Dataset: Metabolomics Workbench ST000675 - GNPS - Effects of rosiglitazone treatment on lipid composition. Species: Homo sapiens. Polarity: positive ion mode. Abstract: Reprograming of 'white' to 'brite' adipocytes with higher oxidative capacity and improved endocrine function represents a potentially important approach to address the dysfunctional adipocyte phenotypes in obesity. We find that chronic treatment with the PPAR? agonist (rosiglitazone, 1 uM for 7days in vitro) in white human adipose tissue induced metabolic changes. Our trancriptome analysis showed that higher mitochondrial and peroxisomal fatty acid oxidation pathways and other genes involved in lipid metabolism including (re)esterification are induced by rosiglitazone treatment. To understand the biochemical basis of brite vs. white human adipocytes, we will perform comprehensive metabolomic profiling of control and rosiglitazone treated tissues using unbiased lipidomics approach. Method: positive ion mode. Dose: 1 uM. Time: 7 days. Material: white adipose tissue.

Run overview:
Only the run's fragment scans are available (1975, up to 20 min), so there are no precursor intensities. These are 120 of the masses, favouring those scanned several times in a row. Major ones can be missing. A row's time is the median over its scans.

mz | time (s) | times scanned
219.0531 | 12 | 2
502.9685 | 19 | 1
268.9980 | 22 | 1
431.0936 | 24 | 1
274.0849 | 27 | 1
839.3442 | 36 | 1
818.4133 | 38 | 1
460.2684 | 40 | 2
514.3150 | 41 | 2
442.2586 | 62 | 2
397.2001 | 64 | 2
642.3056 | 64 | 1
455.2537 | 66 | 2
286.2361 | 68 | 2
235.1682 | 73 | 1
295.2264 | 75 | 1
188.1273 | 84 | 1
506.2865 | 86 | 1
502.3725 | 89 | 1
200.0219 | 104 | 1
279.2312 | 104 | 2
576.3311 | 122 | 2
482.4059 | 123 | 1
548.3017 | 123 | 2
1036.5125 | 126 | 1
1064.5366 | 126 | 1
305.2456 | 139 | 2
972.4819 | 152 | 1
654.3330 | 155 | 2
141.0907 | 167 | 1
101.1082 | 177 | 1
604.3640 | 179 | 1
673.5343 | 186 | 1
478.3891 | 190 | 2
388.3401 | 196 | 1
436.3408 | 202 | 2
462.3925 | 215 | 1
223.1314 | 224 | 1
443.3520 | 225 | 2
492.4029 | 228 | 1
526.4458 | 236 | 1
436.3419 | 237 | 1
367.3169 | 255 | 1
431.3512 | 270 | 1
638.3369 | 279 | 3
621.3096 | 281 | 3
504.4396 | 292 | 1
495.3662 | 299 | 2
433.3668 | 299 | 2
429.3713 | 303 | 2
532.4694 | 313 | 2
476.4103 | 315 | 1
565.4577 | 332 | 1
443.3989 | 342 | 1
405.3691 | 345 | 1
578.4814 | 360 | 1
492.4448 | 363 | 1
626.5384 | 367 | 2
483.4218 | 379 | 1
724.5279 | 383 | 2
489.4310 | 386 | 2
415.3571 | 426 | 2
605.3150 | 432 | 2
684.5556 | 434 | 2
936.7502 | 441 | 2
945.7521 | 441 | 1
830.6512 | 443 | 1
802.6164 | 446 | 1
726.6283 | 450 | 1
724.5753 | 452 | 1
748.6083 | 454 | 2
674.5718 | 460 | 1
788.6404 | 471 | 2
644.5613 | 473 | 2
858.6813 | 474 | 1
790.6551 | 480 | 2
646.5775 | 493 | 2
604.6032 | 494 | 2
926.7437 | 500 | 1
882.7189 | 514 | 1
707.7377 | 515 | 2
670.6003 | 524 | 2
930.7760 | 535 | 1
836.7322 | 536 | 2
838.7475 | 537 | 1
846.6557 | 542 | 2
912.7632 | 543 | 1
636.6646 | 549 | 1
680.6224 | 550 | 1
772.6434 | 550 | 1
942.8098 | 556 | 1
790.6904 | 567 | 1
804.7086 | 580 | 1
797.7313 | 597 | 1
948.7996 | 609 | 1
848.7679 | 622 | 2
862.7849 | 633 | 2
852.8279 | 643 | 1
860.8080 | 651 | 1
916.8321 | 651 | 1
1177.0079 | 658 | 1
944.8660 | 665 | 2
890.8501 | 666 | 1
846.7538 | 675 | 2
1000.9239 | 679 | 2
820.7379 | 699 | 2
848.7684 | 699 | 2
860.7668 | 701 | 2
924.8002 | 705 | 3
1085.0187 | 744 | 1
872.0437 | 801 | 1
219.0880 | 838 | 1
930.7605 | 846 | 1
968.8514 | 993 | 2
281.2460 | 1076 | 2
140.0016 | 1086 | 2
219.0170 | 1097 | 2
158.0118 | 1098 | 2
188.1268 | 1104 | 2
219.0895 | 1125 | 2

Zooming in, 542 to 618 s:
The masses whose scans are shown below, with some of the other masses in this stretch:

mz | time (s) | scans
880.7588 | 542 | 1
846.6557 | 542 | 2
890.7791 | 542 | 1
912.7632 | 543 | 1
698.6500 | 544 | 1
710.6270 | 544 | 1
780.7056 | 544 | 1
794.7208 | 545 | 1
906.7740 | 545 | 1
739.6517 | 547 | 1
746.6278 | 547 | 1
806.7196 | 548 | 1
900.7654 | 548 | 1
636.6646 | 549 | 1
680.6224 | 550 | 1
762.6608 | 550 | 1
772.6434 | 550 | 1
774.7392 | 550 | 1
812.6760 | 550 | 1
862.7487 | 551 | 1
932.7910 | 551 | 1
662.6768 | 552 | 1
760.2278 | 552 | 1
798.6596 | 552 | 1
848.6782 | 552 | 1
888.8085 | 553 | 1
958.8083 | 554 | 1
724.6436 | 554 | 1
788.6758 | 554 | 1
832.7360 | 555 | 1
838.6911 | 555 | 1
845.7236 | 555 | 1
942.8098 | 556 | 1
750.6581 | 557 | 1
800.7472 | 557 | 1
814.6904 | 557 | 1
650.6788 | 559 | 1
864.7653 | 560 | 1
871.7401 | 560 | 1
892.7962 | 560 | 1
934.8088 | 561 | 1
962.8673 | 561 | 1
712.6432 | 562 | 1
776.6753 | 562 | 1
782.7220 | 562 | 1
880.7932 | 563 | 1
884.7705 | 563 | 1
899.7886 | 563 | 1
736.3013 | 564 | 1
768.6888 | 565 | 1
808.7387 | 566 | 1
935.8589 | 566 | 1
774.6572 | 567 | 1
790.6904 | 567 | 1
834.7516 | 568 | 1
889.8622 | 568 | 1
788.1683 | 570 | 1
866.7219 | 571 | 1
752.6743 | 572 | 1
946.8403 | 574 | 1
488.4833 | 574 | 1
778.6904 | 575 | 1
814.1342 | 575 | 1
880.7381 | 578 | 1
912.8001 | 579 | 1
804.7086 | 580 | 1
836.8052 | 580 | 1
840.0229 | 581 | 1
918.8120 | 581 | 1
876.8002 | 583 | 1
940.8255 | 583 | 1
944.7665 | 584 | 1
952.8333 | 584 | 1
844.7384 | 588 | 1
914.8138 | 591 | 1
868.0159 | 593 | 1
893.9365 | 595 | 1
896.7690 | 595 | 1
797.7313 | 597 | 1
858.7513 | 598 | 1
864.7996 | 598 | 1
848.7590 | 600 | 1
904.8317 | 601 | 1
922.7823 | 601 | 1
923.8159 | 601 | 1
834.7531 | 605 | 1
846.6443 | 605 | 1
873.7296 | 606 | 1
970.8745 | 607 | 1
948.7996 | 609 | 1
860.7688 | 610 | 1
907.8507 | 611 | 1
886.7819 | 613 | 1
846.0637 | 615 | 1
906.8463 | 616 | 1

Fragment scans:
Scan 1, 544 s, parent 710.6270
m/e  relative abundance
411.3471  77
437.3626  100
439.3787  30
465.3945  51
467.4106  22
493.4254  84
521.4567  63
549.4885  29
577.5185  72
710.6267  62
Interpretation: Lipid: TG 40:1 (C43H80O6, [M+NH4]+).
Peaks: 710.6267 precursor; 577.5185 C37H69O4+ (C6H15NO2 lost); 549.4885 C35H65O4+ (C8H19NO2 lost); 521.4567 C33H61O4+ (C10H23NO2 lost); 493.4254 C31H57O4+; 467.4106 C29H55O4+; 465.3945 C29H53O4+; 439.3787 C27H51O4+; 437.3626 C27H49O4+; 411.3471 C25H47O4+

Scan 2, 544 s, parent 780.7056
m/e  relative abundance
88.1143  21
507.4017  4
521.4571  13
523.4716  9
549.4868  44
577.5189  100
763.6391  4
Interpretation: Likely formula C48H90O6 ([M+NH4]+, ion C48H94NO6+). Class: Glycerolipids.
Peaks: 577.5189 C37H69O4+; 549.4868 C35H65O4+; 523.4716 C33H63O4+; 521.4571 C33H61O4+

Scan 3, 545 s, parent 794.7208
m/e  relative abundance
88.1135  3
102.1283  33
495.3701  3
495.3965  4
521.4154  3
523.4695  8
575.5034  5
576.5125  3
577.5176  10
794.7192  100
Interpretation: Tentative composition C49H96NO6+. Class: Glycerolipids.
Peaks: 794.7192 precursor; 577.5176 C37H69O4+; 523.4695 C33H63O4+

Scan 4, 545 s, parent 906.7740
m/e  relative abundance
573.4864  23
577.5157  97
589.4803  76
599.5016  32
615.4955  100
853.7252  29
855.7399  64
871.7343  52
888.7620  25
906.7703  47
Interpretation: The ion is C55H104NO8+. Class: Glycerolipids.
Peaks: 906.7703 precursor; 888.7620 C55H102NO7+ (H2O lost); 871.7343 C55H99O7+ (H2O + NH3 lost); 853.7252 C55H97O6+ (2 H2O + NH3 lost); 589.4803 C37H65O5+; 577.5157 C37H69O4+; 573.4864 C37H65O4+

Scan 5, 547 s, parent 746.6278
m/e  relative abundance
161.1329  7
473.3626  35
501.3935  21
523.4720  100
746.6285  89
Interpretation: Tentative composition C46H84NO6+.
Peaks: 746.6285 precursor; 523.4720 C33H63O4+; 501.3935 C32H53O4+; 473.3626 C30H49O4+; 161.1329 C12H17+

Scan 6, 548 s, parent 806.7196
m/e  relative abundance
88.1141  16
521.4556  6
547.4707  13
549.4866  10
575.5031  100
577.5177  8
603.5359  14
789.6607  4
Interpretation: Likely formula C50H92O6 ([M+NH4]+, ion C50H96NO6+). Class: Glycerolipids.
Peaks: 603.5359 C39H71O4+; 577.5177 C37H69O4+; 575.5031 C37H67O4+; 549.4866 C35H65O4+; 547.4707 C35H63O4+; 521.4556 C33H61O4+

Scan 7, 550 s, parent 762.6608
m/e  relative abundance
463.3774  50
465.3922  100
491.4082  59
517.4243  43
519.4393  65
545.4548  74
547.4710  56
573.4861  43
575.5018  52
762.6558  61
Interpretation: [M+NH4]+ of TG 44:3, C47H84O6 (rule-based lipid annotation).
Peaks: 762.6558 precursor; 575.5018 C37H67O4+ (C10H21NO2 lost); 573.4861 C37H65O4+ (C10H23NO2 lost); 547.4710 C35H63O4+; 545.4548 C35H61O4+; 519.4393 C33H59O4+; 517.4243 C33H57O4+; 491.4082 C31H55O4+; 465.3922 C29H53O4+; 463.3774 C29H51O4+

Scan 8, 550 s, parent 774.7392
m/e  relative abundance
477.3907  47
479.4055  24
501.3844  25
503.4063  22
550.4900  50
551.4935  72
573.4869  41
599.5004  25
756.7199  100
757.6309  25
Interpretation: Tentative composition C50H96NO4+. A better scan would help confirm this.

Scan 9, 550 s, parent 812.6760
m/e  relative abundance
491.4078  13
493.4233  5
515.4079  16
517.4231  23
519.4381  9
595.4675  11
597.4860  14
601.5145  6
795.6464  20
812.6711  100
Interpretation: [M+NH4]+ of TG 48:6, C51H86O6 (rule-based lipid annotation).
Peaks: 812.6711 precursor; 795.6464 C51H87O6+ (NH3 lost); 597.4860 C39H65O4+; 519.4381 C33H59O4+; 517.4231 C33H57O4+; 515.4079 C33H55O4+; 493.4233 C31H57O4+; 491.4078 C31H55O4+

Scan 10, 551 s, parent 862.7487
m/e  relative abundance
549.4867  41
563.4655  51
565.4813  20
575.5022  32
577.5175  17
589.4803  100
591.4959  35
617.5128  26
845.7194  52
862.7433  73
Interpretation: Likely formula C53H96O7 ([M+NH4]+, ion C53H100NO7+). Class: Glycerolipids.
Peaks: 862.7433 precursor; 845.7194 C53H97O7+ (NH3 lost); 617.5128 C39H69O5+; 591.4959 C37H67O5+; 589.4803 C37H65O5+; 577.5175 C37H69O4+; 575.5022 C37H67O4+; 565.4813 C35H65O5+; 563.4655 C35H63O5+; 549.4867 C35H65O4+

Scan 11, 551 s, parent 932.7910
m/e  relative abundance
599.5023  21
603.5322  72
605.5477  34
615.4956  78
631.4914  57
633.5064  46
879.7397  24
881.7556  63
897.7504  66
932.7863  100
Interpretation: The ion is C57H106NO8+. Class: Glycerolipids.
Peaks: 932.7863 precursor; 897.7504 C57H101O7+ (H2O + NH3 lost); 879.7397 C57H99O6+ (2 H2O + NH3 lost); 633.5064 C39H69O6+; 631.4914 C39H67O6+; 615.4956 C39H67O5+; 605.5477 C39H73O4+; 603.5322 C39H71O4+; 599.5023 C39H67O4+

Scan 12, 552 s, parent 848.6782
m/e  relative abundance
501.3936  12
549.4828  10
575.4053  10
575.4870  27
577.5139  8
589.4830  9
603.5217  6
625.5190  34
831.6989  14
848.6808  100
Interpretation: Tentative composition C54H90NO6+.
Peaks: 848.6808 precursor; 625.5190 C41H69O4+; 589.4830 C37H65O5+; 575.4870 C40H63O2+; 501.3936 C32H53O4+

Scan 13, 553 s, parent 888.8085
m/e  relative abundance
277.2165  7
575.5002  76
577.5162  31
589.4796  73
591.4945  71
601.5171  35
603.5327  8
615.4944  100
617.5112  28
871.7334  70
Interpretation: C56H102O6, [M+NH4]+: TG 53:3 or an isomer (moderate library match). Belongs to triacylglycerol.
Peaks: 617.5112 C39H69O5+; 603.5327 C39H71O4+; 601.5171 C39H69O4+; 591.4945 C37H67O5+; 589.4796 C37H65O5+; 577.5162 C37H69O4+; 575.5002 C37H67O4+; 277.2165 C18H29O2+

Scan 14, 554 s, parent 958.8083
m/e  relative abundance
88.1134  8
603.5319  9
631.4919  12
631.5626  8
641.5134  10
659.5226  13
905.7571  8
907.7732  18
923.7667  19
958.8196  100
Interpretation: Tentative composition C59H108NO8+.
Peaks: 958.8196 precursor; 923.7667 C59H103O7+ (H2O + NH3 lost); 905.7571 C59H101O6+ (2 H2O + NH3 lost); 659.5226 C41H71O6+; 641.5134 C41H69O5+; 631.5626 C41H75O4+; 631.4919 C39H67O6+; 603.5319 C39H71O4+

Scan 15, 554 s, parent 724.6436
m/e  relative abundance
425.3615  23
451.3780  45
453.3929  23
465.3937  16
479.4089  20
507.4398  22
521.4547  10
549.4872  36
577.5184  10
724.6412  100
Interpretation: Lipid: TG 41:1 (C44H82O6, [M+NH4]+). Only the total of carbons and double bonds is known.
Peaks: 724.6412 precursor; 577.5184 C37H69O4+ (C7H17NO2 lost); 549.4872 C35H65O4+ (C9H21NO2 lost); 521.4547 C33H61O4+; 507.4398 C32H59O4+; 479.4089 C30H55O4+; 465.3937 C29H53O4+; 453.3929 C28H53O4+; 451.3780 C28H51O4+; 425.3615 C26H49O4+

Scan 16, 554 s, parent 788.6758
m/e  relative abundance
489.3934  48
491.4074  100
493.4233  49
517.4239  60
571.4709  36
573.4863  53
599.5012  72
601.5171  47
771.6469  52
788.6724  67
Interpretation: triacylglycerol; TG 46:4; C49H86O6; [M+NH4]+. Only the total of carbons and double bonds is known.
Peaks: 788.6724 precursor; 771.6469 C49H87O6+ (NH3 lost); 601.5171 C39H69O4+ (C10H21NO2 lost); 599.5012 C39H67O4+ (C10H23NO2 lost); 573.4863 C37H65O4+; 571.4709 C37H63O4+; 517.4239 C33H57O4+; 493.4233 C31H57O4+; 491.4074 C31H55O4+; 489.3934 C31H53O4+

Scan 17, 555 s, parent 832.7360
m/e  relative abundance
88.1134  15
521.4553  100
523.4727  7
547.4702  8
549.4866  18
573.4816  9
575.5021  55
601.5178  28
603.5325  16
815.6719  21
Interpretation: The ion is C52H98NO6+. Class: Glycerolipids.
Peaks: 603.5325 C39H71O4+; 601.5178 C39H69O4+; 575.5021 C37H67O4+; 549.4866 C35H65O4+; 547.4702 C35H63O4+; 523.4727 C33H63O4+; 521.4553 C33H61O4+

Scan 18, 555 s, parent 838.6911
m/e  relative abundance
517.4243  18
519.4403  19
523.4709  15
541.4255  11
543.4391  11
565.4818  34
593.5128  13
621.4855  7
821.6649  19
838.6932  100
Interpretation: [M+NH4]+ of TG 50:7, C53H88O6 (rule-based lipid annotation).
Peaks: 838.6932 precursor; 821.6649 C53H89O6+ (NH3 lost); 621.4855 C41H65O4+; 593.5128 C37H69O5+; 565.4818 C35H65O5+; 543.4391 C35H59O4+; 541.4255 C35H57O4+; 523.4709 C33H63O4+; 519.4403 C33H59O4+; 517.4243 C33H57O4+

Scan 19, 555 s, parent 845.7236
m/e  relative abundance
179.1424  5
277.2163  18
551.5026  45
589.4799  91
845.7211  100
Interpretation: Appears at about the same time as scan 10, and together they fit one molecule, C53H96O7, as [M+NH4]+ there and [M+H]+ here. So this ion is probably C53H97O7+.
Peaks: 845.7211 precursor; 589.4799 C37H65O5+; 551.5026 C35H67O4+; 277.2163 C18H29O2+; 179.1424 C12H19O+

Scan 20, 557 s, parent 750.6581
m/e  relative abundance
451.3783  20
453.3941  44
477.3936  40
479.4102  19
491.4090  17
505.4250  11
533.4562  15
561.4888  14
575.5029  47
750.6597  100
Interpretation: triacylglycerol; TG 43:2; C46H84O6; [M+NH4]+.
Peaks: 750.6597 precursor; 575.5029 C37H67O4+ (C9H21NO2 lost); 561.4888 C36H65O4+ (C10H23NO2 lost); 533.4562 C34H61O4+; 505.4250 C32H57O4+; 491.4090 C31H55O4+; 479.4102 C30H55O4+; 477.3936 C30H53O4+; 453.3941 C28H53O4+; 451.3783 C28H51O4+

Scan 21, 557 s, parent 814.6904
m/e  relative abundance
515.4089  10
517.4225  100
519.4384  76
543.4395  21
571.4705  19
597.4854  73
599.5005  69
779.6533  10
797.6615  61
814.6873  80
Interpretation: [M+NH4]+ of TG 48:5, C51H88O6 (rule-based lipid annotation).
Peaks: 814.6873 precursor; 797.6615 C51H89O6+ (NH3 lost); 779.6533 C51H87O5+ (H2O + NH3 lost); 599.5005 C39H67O4+; 597.4854 C39H65O4+; 571.4705 C37H63O4+; 543.4395 C35H59O4+; 519.4384 C33H59O4+; 517.4225 C33H57O4+; 515.4089 C33H55O4+

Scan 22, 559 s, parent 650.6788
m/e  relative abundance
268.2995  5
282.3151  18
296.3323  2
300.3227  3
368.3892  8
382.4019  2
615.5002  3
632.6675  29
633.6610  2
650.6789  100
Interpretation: Likely formula C43H87NO2 ([M+H]+, ion C43H88NO2+). Class: Sphingolipids.
Peaks: 650.6789 precursor; 633.6610 C43H85O2+ (NH3 lost); 632.6675 C43H86NO+ (H2O lost); 382.4019 C25H52NO+; 368.3892 C24H50NO+; 296.3323 C20H42N+; 282.3151 C19H40N+; 268.2995 C18H38N+
Possible structures for C43H87NO2 [M+H]+ (probability): CCCCCCCCCCCCCCCCCCCCCCCC(=O)NC(CC)C(O)CCCCCCCCCCCCCCC (in silico) 8%; CCCCCCCCCCCCCCCCCCCCCCCC(=O)NC(C)C(O)CCCCCCCCCCCCCCCC (in silico) 7%; something else 85%

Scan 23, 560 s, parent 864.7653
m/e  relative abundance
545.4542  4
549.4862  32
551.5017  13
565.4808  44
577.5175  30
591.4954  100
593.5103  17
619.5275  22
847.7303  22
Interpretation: The ion is C53H102NO7+. Class: Glycerolipids.
Peaks: 619.5275 C39H71O5+; 593.5103 C37H69O5+; 591.4954 C37H67O5+; 577.5175 C37H69O4+; 565.4808 C35H65O5+; 551.5017 C35H67O4+; 549.4862 C35H65O4+

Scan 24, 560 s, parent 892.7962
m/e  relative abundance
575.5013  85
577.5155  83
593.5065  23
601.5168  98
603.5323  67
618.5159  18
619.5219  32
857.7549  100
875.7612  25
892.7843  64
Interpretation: The ion is C55H106NO7+. Class: Glycerolipids.
Peaks: 857.7549 C55H101O6+ (H2O + NH3 lost); 603.5323 C39H71O4+; 577.5155 C37H69O4+; 575.5013 C37H67O4+

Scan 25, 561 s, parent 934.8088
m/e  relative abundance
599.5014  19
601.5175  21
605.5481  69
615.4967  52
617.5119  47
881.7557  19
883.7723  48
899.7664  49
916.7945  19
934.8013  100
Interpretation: The ion is C57H108NO8+. Class: Glycerolipids.
Peaks: 934.8013 precursor; 916.7945 C57H106NO7+ (H2O lost); 899.7664 C57H103O7+ (H2O + NH3 lost); 881.7557 C57H101O6+ (2 H2O + NH3 lost); 617.5119 C39H69O5+; 605.5481 C39H73O4+; 601.5175 C39H69O4+

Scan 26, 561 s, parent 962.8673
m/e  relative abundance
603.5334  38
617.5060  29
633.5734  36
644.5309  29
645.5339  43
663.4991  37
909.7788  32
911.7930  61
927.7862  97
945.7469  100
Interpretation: No confident formula. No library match.

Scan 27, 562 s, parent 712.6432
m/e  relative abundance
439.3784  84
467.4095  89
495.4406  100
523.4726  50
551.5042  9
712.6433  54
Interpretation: Level 3: TG 40:0 | C43H82O6 | [M+NH4]+.
Peaks: 712.6433 precursor; 551.5042 C35H67O4+ (C8H19NO2 lost); 523.4726 C33H63O4+ (C10H23NO2 lost); 495.4406 C31H59O4+; 467.4095 C29H55O4+; 439.3784 C27H51O4+

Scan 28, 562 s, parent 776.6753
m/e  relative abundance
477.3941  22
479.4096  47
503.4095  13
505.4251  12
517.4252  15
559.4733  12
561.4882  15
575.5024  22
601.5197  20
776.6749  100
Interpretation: Lipid: TG 45:3 (C48H86O6, [M+NH4]+).
Peaks: 776.6749 precursor; 601.5197 C39H69O4+ (C9H21NO2 lost); 575.5024 C37H67O4+; 561.4882 C36H65O4+; 559.4733 C36H63O4+; 517.4252 C33H57O4+; 505.4251 C32H57O4+; 503.4095 C32H55O4+; 479.4096 C30H55O4+; 477.3941 C30H53O4+

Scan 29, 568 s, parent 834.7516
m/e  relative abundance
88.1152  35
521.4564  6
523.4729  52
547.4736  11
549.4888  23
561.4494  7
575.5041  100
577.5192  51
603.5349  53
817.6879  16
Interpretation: triacylglycerol; TG 49:2; C52H96O6; [M+NH4]+.
Peaks: 603.5349 C39H71O4+; 577.5192 C37H69O4+; 575.5041 C37H67O4+; 549.4888 C35H65O4+; 547.4736 C35H63O4+; 523.4729 C33H63O4+; 521.4564 C33H61O4+

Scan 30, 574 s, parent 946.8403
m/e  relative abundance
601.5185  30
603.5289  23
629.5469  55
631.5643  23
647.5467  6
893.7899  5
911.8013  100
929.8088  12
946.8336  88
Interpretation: Losses from the precursor: H2O + NH3 to 911.8013. No confident formula. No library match. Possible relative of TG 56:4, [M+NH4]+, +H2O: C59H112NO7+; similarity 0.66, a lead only.

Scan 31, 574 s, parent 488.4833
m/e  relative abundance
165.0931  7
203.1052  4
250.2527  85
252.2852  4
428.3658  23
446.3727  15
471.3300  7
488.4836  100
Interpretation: Probably Cer 33:1;O2, C33H65NO3, as [M+H-2H2O]+.
Peaks: 488.4836 precursor; 250.2527 C17H32N+

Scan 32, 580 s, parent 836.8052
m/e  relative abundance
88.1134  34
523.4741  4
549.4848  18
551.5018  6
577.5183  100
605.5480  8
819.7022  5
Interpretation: Tentative composition C53H106NO5+.

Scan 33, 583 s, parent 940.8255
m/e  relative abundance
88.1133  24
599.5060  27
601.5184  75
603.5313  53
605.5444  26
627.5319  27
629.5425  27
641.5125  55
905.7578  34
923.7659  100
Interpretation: Tentative composition C60H110NO6+.
Peaks: 641.5125 C41H69O5+; 627.5319 C41H71O4+; 603.5313 C39H71O4+; 601.5184 C39H69O4+; 599.5060 C39H67O4+

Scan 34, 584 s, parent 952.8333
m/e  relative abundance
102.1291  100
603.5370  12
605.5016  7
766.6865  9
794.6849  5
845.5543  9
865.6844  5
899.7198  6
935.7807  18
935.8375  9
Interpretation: Tentative composition C61H110NO6+. Class: Glycerolipids.
Peaks: 603.5370 C39H71O4+

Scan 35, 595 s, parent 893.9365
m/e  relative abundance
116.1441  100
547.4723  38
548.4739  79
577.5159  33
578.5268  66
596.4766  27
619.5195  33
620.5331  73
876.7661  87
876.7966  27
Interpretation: Small ions: 116.1441 C7H18N+. No confident formula. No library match.

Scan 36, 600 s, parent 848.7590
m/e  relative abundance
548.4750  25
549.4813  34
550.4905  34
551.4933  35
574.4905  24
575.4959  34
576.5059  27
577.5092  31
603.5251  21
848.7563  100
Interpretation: The ion is C53H100NO6+. What was isolated is the M+2 isotope of that ion.

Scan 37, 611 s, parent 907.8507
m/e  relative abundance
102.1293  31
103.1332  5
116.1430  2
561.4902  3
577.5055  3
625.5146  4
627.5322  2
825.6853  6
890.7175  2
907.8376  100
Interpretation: Tentative composition C57H112NO6+. Class: Glycerolipids. What was isolated is the M+1 isotope of that ion.

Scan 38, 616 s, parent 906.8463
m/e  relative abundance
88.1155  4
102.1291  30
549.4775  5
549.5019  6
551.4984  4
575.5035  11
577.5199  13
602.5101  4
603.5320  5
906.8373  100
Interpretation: Small ions: 102.1291 C6H16N+. No confident formula. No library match.

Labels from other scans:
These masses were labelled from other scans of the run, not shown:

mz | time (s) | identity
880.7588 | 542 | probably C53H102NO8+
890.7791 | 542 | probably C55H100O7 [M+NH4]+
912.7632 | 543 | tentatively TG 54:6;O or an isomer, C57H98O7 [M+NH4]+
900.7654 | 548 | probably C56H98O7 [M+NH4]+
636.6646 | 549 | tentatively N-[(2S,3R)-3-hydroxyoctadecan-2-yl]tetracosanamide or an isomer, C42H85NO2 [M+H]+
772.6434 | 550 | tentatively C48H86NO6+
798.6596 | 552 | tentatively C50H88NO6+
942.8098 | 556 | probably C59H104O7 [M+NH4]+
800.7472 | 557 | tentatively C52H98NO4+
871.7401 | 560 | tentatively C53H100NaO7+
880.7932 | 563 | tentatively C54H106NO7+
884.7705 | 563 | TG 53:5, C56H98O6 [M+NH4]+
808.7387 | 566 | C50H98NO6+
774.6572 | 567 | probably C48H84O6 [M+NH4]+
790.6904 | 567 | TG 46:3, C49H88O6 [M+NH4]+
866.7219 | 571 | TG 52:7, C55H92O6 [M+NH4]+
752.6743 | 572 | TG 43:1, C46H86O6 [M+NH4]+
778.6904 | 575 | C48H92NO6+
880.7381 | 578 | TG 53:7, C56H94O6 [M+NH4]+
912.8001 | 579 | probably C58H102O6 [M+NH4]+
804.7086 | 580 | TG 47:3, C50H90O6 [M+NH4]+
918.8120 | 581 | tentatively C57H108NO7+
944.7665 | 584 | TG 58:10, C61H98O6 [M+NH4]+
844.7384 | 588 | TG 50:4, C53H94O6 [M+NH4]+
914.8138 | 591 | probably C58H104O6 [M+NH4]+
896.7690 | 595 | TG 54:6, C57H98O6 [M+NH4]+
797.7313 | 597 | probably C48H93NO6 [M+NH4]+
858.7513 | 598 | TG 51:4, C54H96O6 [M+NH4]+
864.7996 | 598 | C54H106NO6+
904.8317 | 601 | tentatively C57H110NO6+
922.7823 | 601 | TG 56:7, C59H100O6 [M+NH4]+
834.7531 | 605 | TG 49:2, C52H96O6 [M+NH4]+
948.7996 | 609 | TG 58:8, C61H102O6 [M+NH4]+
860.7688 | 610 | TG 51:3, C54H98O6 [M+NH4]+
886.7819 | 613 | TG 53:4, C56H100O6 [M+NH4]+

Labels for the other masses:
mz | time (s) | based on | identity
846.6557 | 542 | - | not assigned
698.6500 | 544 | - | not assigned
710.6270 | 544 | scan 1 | TG 40:1, C43H80O6 [M+NH4]+
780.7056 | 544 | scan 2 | probably C48H90O6 [M+NH4]+
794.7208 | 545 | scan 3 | tentatively C49H96NO6+
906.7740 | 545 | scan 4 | C55H104NO8+
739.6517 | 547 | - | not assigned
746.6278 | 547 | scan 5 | tentatively C46H84NO6+
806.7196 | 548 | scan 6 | probably C50H92O6 [M+NH4]+
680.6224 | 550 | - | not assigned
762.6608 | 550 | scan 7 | TG 44:3, C47H84O6 [M+NH4]+
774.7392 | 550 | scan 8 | tentatively C50H96NO4+
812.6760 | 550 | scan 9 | TG 48:6, C51H86O6 [M+NH4]+
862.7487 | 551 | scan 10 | probably C53H96O7 [M+NH4]+
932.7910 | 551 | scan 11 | C57H106NO8+
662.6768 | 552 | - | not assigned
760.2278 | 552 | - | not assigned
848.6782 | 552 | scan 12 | tentatively C54H90NO6+
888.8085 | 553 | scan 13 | tentatively TG 53:3 or an isomer, C56H102O6 [M+NH4]+
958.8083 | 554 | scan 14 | tentatively C59H108NO8+
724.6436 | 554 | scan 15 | TG 41:1, C44H82O6 [M+NH4]+
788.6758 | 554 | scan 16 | TG 46:4, C49H86O6 [M+NH4]+
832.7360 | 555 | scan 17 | C52H98NO6+
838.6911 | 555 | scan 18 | TG 50:7, C53H88O6 [M+NH4]+
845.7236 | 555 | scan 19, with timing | probably [M+H]+ of the molecule that gives 862.7487 (C53H96O7)
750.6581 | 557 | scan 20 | TG 43:2, C46H84O6 [M+NH4]+
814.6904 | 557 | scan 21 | TG 48:5, C51H88O6 [M+NH4]+
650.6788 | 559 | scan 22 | probably C43H87NO2 [M+H]+
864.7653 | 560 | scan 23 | C53H102NO7+
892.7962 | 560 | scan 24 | C55H106NO7+
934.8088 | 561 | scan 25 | C57H108NO8+
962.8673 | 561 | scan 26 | not assigned
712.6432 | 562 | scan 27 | TG 40:0, C43H82O6 [M+NH4]+
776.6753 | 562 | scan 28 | TG 45:3, C48H86O6 [M+NH4]+
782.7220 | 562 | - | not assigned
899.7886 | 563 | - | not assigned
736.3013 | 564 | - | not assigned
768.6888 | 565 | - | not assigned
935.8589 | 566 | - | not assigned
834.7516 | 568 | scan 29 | TG 49:2, C52H96O6 [M+NH4]+
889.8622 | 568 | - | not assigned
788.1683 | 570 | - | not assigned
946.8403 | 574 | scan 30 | not assigned
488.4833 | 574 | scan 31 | likely Cer 33:1;O2, C33H65NO3 [M+H-2H2O]+
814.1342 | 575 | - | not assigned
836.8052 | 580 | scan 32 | tentatively C53H106NO5+
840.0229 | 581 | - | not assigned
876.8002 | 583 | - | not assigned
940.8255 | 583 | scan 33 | tentatively C60H110NO6+
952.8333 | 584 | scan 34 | tentatively C61H110NO6+
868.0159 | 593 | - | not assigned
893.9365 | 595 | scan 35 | not assigned
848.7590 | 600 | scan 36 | perhaps an isotope peak of C53H100NO6+
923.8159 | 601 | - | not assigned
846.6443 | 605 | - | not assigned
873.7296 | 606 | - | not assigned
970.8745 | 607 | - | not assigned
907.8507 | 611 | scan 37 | perhaps an isotope peak of C57H112NO6+
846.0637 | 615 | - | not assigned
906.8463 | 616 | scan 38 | not assigned

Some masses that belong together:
- At 551 s, 2 masses probably come from one molecule, C53H96O7: 862.7487 [M+NH4]+ and 845.7236 [M+H]+.